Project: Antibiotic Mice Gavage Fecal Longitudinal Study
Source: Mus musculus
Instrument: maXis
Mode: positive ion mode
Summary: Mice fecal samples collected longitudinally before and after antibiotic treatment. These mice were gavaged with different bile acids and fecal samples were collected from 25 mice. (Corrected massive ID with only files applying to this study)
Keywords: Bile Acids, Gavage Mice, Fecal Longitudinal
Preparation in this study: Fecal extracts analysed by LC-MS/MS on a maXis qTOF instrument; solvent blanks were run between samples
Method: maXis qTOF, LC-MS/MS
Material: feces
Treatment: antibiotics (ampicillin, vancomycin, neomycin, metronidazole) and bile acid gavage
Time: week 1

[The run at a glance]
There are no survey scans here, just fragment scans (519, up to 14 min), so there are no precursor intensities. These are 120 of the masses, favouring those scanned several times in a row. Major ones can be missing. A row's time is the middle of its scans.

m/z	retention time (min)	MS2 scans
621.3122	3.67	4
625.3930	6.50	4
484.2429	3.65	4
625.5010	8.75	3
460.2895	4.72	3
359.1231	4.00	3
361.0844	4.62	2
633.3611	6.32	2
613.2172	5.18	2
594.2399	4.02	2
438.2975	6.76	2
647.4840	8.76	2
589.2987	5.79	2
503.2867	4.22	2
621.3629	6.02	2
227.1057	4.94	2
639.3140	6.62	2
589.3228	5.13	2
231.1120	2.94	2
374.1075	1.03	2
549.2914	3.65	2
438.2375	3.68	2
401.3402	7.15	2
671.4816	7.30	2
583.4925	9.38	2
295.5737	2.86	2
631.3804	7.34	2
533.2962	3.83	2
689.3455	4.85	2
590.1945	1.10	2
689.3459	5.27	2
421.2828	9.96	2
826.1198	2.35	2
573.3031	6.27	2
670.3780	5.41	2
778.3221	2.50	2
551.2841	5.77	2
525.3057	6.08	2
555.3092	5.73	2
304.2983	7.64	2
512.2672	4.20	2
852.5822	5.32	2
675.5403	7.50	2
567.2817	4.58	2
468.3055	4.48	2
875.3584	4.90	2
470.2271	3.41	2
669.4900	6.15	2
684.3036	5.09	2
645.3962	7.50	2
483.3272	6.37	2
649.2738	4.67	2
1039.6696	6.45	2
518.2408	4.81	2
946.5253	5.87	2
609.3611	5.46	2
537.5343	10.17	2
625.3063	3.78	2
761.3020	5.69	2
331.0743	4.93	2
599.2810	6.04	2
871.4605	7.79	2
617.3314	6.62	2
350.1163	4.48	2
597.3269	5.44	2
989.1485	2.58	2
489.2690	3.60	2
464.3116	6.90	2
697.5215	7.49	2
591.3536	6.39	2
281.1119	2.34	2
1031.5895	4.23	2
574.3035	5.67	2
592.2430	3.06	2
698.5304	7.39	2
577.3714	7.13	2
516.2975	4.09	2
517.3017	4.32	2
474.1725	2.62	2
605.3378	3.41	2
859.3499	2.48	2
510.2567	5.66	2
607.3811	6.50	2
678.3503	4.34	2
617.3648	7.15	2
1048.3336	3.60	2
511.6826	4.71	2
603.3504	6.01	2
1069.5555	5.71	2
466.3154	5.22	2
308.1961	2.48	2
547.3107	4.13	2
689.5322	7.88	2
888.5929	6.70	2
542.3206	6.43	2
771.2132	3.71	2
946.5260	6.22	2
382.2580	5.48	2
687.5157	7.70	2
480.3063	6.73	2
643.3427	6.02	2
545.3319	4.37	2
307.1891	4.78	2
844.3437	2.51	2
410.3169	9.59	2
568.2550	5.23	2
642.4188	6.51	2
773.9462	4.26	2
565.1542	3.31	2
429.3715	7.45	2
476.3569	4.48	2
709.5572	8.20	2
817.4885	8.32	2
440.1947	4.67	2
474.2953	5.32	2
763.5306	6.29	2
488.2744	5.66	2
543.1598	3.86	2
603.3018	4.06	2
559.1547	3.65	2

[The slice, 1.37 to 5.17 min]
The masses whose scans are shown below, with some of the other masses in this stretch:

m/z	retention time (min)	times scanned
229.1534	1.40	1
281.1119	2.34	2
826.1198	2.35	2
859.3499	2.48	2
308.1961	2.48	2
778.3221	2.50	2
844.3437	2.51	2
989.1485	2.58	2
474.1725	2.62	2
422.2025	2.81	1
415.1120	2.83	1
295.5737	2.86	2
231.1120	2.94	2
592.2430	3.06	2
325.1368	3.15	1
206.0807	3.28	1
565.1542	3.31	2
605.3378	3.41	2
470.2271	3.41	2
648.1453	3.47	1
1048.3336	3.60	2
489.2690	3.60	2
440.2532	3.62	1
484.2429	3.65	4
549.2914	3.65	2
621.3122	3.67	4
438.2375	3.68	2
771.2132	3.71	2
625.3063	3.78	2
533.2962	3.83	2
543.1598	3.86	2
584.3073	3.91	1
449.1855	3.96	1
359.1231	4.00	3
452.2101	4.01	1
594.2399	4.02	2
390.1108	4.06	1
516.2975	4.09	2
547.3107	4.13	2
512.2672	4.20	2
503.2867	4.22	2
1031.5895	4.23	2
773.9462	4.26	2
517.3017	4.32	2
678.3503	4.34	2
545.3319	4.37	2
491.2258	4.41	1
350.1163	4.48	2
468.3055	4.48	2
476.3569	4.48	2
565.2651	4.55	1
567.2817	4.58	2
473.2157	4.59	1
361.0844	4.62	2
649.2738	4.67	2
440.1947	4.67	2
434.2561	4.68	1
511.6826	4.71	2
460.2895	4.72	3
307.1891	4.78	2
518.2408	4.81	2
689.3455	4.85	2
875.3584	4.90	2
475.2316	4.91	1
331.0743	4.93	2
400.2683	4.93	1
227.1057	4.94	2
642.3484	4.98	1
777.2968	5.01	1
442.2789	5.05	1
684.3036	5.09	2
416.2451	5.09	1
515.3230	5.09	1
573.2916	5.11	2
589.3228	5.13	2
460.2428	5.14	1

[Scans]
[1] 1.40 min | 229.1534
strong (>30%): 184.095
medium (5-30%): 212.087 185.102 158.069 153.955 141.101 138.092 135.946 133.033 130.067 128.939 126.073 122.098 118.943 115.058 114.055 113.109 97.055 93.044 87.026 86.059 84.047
Neutral losses: C2H7N to 184.095. Small ions: 138.092 C8H12NO+, 114.055 C5H8NO2+. No confident formula. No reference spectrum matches.

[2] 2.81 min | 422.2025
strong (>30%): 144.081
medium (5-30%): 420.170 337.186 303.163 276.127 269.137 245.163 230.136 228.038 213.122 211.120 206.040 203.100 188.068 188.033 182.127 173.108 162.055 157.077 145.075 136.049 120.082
Small ions: 145.075 C9H9N2+, 144.081 C10H10N+, 120.082 C8H10N+. No confident formula. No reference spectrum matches.

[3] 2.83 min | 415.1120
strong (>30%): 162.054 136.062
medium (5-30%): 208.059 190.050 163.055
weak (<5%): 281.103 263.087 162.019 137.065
Ion C20H19N2O8+, likely [2M+H]+ of C10H9NO4; structure open. Another ion of the same compound would help confirm this.

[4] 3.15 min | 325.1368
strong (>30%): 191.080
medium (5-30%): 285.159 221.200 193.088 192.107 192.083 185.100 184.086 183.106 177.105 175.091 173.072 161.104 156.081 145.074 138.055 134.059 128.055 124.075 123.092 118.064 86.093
Neutral losses: C6H12O6 to 145.074. Small ions: 156.081 C11H10N+, 138.055 C7H8NO2+, 123.092 C7H11N2+. No confident formula. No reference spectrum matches.

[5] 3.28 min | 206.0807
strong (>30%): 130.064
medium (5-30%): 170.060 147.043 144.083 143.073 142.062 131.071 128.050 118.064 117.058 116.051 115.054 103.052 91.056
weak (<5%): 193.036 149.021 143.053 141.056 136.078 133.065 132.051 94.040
Assigned product ions: 130.064 C9H8N+, 118.064 C8H8N+. C11H11NO3, [M+H]+: Indolelactic acid or an isomer (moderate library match). O=C(O)C(O)Cc1c[nH]c2ccccc12

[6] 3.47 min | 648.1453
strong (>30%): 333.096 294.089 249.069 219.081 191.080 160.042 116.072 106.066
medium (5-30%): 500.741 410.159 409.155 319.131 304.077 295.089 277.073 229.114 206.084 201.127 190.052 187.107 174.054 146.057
Small ions: 106.066 C7H8N+. No confident formula. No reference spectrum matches.

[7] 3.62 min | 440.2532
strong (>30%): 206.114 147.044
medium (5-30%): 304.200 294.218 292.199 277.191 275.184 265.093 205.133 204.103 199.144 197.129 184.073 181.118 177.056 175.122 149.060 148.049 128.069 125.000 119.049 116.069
Assigned ions: 206.114 C7H16N3O4+, 197.129 C10H17N2O2+, 147.044 C9H7O2+. Ion C25H34N3O4+, likely [M+H]+ of C25H33N3O4; structure open.
Possible structures for C25H33N3O4 [M+H]+ (probability):
  O=C(C=Cc1ccc(O)cc1)NCCCCNCCCNC(=O)CCc1ccc(O)cc1 (in silico), p=0.19
  something else, p=0.81

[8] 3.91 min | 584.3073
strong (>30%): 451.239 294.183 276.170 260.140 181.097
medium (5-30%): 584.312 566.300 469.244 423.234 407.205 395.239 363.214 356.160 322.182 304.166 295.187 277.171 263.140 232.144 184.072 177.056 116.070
Ion formula probably C30H42N5O7+.

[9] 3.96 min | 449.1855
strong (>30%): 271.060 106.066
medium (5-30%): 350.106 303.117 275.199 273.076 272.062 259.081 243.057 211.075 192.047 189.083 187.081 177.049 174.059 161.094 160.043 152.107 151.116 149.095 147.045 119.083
Small ions: 106.066 C7H8N+. No confident formula. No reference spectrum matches.

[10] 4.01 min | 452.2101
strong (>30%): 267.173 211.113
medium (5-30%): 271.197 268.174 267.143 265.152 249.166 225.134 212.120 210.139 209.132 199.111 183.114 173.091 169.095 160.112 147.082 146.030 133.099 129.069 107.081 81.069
Small ions: 160.112 C11H14N+, 129.069 C10H9+, 107.081 C3H11N2O2+, 81.069 C6H9+. No confident formula. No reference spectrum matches.

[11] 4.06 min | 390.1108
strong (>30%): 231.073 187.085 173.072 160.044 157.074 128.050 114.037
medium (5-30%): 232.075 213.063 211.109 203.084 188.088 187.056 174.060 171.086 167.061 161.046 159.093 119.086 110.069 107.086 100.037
Small ions: 119.086 C9H11+, 107.086 C8H11+. No confident formula. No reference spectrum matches.

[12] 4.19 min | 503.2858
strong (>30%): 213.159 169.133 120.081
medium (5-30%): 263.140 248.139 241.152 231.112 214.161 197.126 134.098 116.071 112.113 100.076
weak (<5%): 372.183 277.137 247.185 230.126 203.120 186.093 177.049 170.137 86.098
Ion C26H39N4O6+, likely [M+H]+ of C26H38N4O6; structure open.

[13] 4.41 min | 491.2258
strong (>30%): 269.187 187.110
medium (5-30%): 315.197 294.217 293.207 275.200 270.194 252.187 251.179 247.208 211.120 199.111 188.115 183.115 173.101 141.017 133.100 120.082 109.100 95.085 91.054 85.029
The ion is C26H35O9+.

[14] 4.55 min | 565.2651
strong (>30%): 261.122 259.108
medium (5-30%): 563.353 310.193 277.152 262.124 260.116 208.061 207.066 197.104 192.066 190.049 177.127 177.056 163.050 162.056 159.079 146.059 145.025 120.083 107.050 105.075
Small ions: 107.050 C7H7O+. No confident formula. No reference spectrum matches.

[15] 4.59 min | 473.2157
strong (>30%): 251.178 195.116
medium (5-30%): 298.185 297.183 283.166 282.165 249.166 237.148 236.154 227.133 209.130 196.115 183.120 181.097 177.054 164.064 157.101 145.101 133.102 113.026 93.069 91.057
Neutral losses: C6H8O6 to 297.183. Ion formula probably C26H33O8+.

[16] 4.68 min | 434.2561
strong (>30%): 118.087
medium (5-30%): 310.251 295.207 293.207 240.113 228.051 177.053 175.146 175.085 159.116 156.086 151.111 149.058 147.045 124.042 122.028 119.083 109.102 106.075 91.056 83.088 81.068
Small ions: 159.116 C12H15+, 118.087 C5H12NO2+, 109.102 C8H13+. No confident formula. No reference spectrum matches.

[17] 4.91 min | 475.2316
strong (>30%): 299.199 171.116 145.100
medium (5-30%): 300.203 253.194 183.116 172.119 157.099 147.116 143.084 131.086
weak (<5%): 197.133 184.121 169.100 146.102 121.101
Ion C26H35O8+, likely [M+H]+ of C26H34O8; structure open.

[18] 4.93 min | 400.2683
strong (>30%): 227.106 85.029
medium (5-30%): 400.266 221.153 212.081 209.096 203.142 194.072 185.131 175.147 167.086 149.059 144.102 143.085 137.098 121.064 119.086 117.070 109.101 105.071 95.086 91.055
Assigned product ions: 185.131 C14H17+, 175.147 C13H19+, 149.059 C9H9O2+, 85.029 C4H5O2+. Fragments are those of a acylcarnitine. Mass fits CAR 14:2;O2, C21H37NO6, as [M+H]+.

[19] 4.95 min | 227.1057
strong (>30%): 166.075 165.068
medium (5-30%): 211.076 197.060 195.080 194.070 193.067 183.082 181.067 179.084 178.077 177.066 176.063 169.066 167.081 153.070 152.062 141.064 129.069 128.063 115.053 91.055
The ion is C15H15O2+. A better scan would help confirm this.

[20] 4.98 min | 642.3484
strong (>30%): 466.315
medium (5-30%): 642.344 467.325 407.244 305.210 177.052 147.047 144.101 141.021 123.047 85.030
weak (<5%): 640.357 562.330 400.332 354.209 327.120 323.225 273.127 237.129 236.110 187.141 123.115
Neutral losses: C6H8O6 to 466.315. Ion C32H52NO12+, likely [M+H]+ of C32H51NO12; structure open.
Possible structures for C32H51NO12 [M+H]+ (probability):
  C[N+](C)(C)CC(CC(=O)[O-])OC(=O)CCCCCCCCCCCCc1cc(O)cc(OC2OC(C(=O)O)C(O)C(O)C2O)c1 (in silico), p=0.16
  something else, p=0.84

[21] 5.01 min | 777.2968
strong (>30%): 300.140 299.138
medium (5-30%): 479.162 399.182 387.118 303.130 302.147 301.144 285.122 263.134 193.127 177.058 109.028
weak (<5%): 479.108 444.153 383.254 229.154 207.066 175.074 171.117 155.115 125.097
Ion C39H45N4O13+, likely [M+H]+ of C39H44N4O13; structure open. A better scan would help confirm this.

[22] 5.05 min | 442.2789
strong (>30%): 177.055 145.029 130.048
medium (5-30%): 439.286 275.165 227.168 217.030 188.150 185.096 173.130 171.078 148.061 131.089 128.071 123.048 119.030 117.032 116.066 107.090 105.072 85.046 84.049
Ion formula probably C23H40NO7+.

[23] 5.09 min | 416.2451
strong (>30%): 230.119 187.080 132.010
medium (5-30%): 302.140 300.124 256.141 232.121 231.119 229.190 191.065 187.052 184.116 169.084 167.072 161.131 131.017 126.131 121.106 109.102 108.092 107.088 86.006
Ion formula probably C21H38NO5S+. A better scan would help confirm this.

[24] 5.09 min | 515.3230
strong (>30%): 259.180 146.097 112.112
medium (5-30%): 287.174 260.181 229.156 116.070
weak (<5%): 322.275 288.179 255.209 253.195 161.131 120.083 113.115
Ion C28H43N4O5+, likely [M+H]+ of C28H42N4O5; structure open. Class: Carboxylic acids and derivatives.

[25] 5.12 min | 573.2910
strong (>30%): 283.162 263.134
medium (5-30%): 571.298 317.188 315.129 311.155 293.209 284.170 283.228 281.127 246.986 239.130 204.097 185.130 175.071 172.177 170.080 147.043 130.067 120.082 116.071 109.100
Ion formula probably C29H41N4O8+. A better scan would help confirm this.

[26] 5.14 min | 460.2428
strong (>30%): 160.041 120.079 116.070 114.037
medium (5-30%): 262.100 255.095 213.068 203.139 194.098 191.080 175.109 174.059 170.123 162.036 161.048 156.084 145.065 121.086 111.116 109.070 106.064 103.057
Small ions: 121.086 C5H13O3+, 116.070 C5H10NO2+, 111.116 C8H15+. No confident formula. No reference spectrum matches.

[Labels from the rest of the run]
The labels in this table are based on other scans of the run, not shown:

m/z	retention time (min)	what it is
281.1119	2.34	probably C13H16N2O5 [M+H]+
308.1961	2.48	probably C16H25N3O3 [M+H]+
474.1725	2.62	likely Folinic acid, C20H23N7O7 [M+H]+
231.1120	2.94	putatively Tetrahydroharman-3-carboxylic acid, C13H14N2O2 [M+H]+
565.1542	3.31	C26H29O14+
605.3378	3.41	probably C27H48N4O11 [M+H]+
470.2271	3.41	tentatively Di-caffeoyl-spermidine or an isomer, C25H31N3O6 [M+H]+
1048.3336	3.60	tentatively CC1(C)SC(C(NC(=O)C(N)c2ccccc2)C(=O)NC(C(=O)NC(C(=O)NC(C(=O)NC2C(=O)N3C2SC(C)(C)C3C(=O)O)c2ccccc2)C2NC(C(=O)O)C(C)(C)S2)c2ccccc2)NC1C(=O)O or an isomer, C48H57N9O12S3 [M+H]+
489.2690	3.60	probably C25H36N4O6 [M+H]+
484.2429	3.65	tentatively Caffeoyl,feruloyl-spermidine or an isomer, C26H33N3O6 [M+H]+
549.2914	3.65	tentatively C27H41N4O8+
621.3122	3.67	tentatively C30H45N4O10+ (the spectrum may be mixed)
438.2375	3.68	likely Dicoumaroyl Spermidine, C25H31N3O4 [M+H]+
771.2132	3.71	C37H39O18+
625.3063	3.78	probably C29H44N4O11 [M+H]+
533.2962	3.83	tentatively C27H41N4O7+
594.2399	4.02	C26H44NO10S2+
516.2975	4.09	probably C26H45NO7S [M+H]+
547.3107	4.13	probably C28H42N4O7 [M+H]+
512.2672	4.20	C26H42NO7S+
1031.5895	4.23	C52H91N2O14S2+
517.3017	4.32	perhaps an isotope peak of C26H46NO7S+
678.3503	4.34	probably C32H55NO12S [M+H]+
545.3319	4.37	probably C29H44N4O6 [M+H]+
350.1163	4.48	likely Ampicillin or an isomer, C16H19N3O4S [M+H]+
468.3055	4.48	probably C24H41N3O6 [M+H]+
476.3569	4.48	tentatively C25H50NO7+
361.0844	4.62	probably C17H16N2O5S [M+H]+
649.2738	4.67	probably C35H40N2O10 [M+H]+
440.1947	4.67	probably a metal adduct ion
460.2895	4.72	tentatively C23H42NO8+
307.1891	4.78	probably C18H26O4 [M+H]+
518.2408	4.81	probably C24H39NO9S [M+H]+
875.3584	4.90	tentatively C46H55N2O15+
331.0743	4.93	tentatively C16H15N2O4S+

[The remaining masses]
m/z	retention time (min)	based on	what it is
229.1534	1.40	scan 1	no label
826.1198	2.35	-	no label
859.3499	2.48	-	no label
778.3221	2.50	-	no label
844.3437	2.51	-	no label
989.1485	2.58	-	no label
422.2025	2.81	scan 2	no label
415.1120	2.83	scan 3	probably C10H9NO4 [2M+H]+
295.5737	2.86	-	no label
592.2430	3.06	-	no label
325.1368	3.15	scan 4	no label
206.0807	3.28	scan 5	tentatively Indolelactic acid or an isomer, C11H11NO3 [M+H]+
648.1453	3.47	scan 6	no label
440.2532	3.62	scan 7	probably C25H33N3O4 [M+H]+
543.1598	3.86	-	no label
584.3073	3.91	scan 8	tentatively C30H42N5O7+
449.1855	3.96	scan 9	no label
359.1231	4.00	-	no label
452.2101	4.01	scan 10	no label
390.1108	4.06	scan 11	no label
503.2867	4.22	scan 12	probably C26H38N4O6 [M+H]+
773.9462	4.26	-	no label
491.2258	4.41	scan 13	probably C26H35O9+
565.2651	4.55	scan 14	no label
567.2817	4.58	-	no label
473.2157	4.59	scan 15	tentatively C26H33O8+
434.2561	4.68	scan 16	no label
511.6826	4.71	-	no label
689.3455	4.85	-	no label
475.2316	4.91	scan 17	probably C26H34O8 [M+H]+
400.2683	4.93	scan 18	CAR 14:2;O2, C21H37NO6 [M+H]+
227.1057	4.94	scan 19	probably C15H15O2+
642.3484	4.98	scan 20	probably C32H51NO12 [M+H]+
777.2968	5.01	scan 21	probably C39H44N4O13 [M+H]+
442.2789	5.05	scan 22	tentatively C23H40NO7+
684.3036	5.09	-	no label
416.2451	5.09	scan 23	tentatively C21H38NO5S+
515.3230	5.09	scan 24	probably C28H42N4O5 [M+H]+
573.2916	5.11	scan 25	tentatively C29H41N4O8+
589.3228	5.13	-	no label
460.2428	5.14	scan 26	no label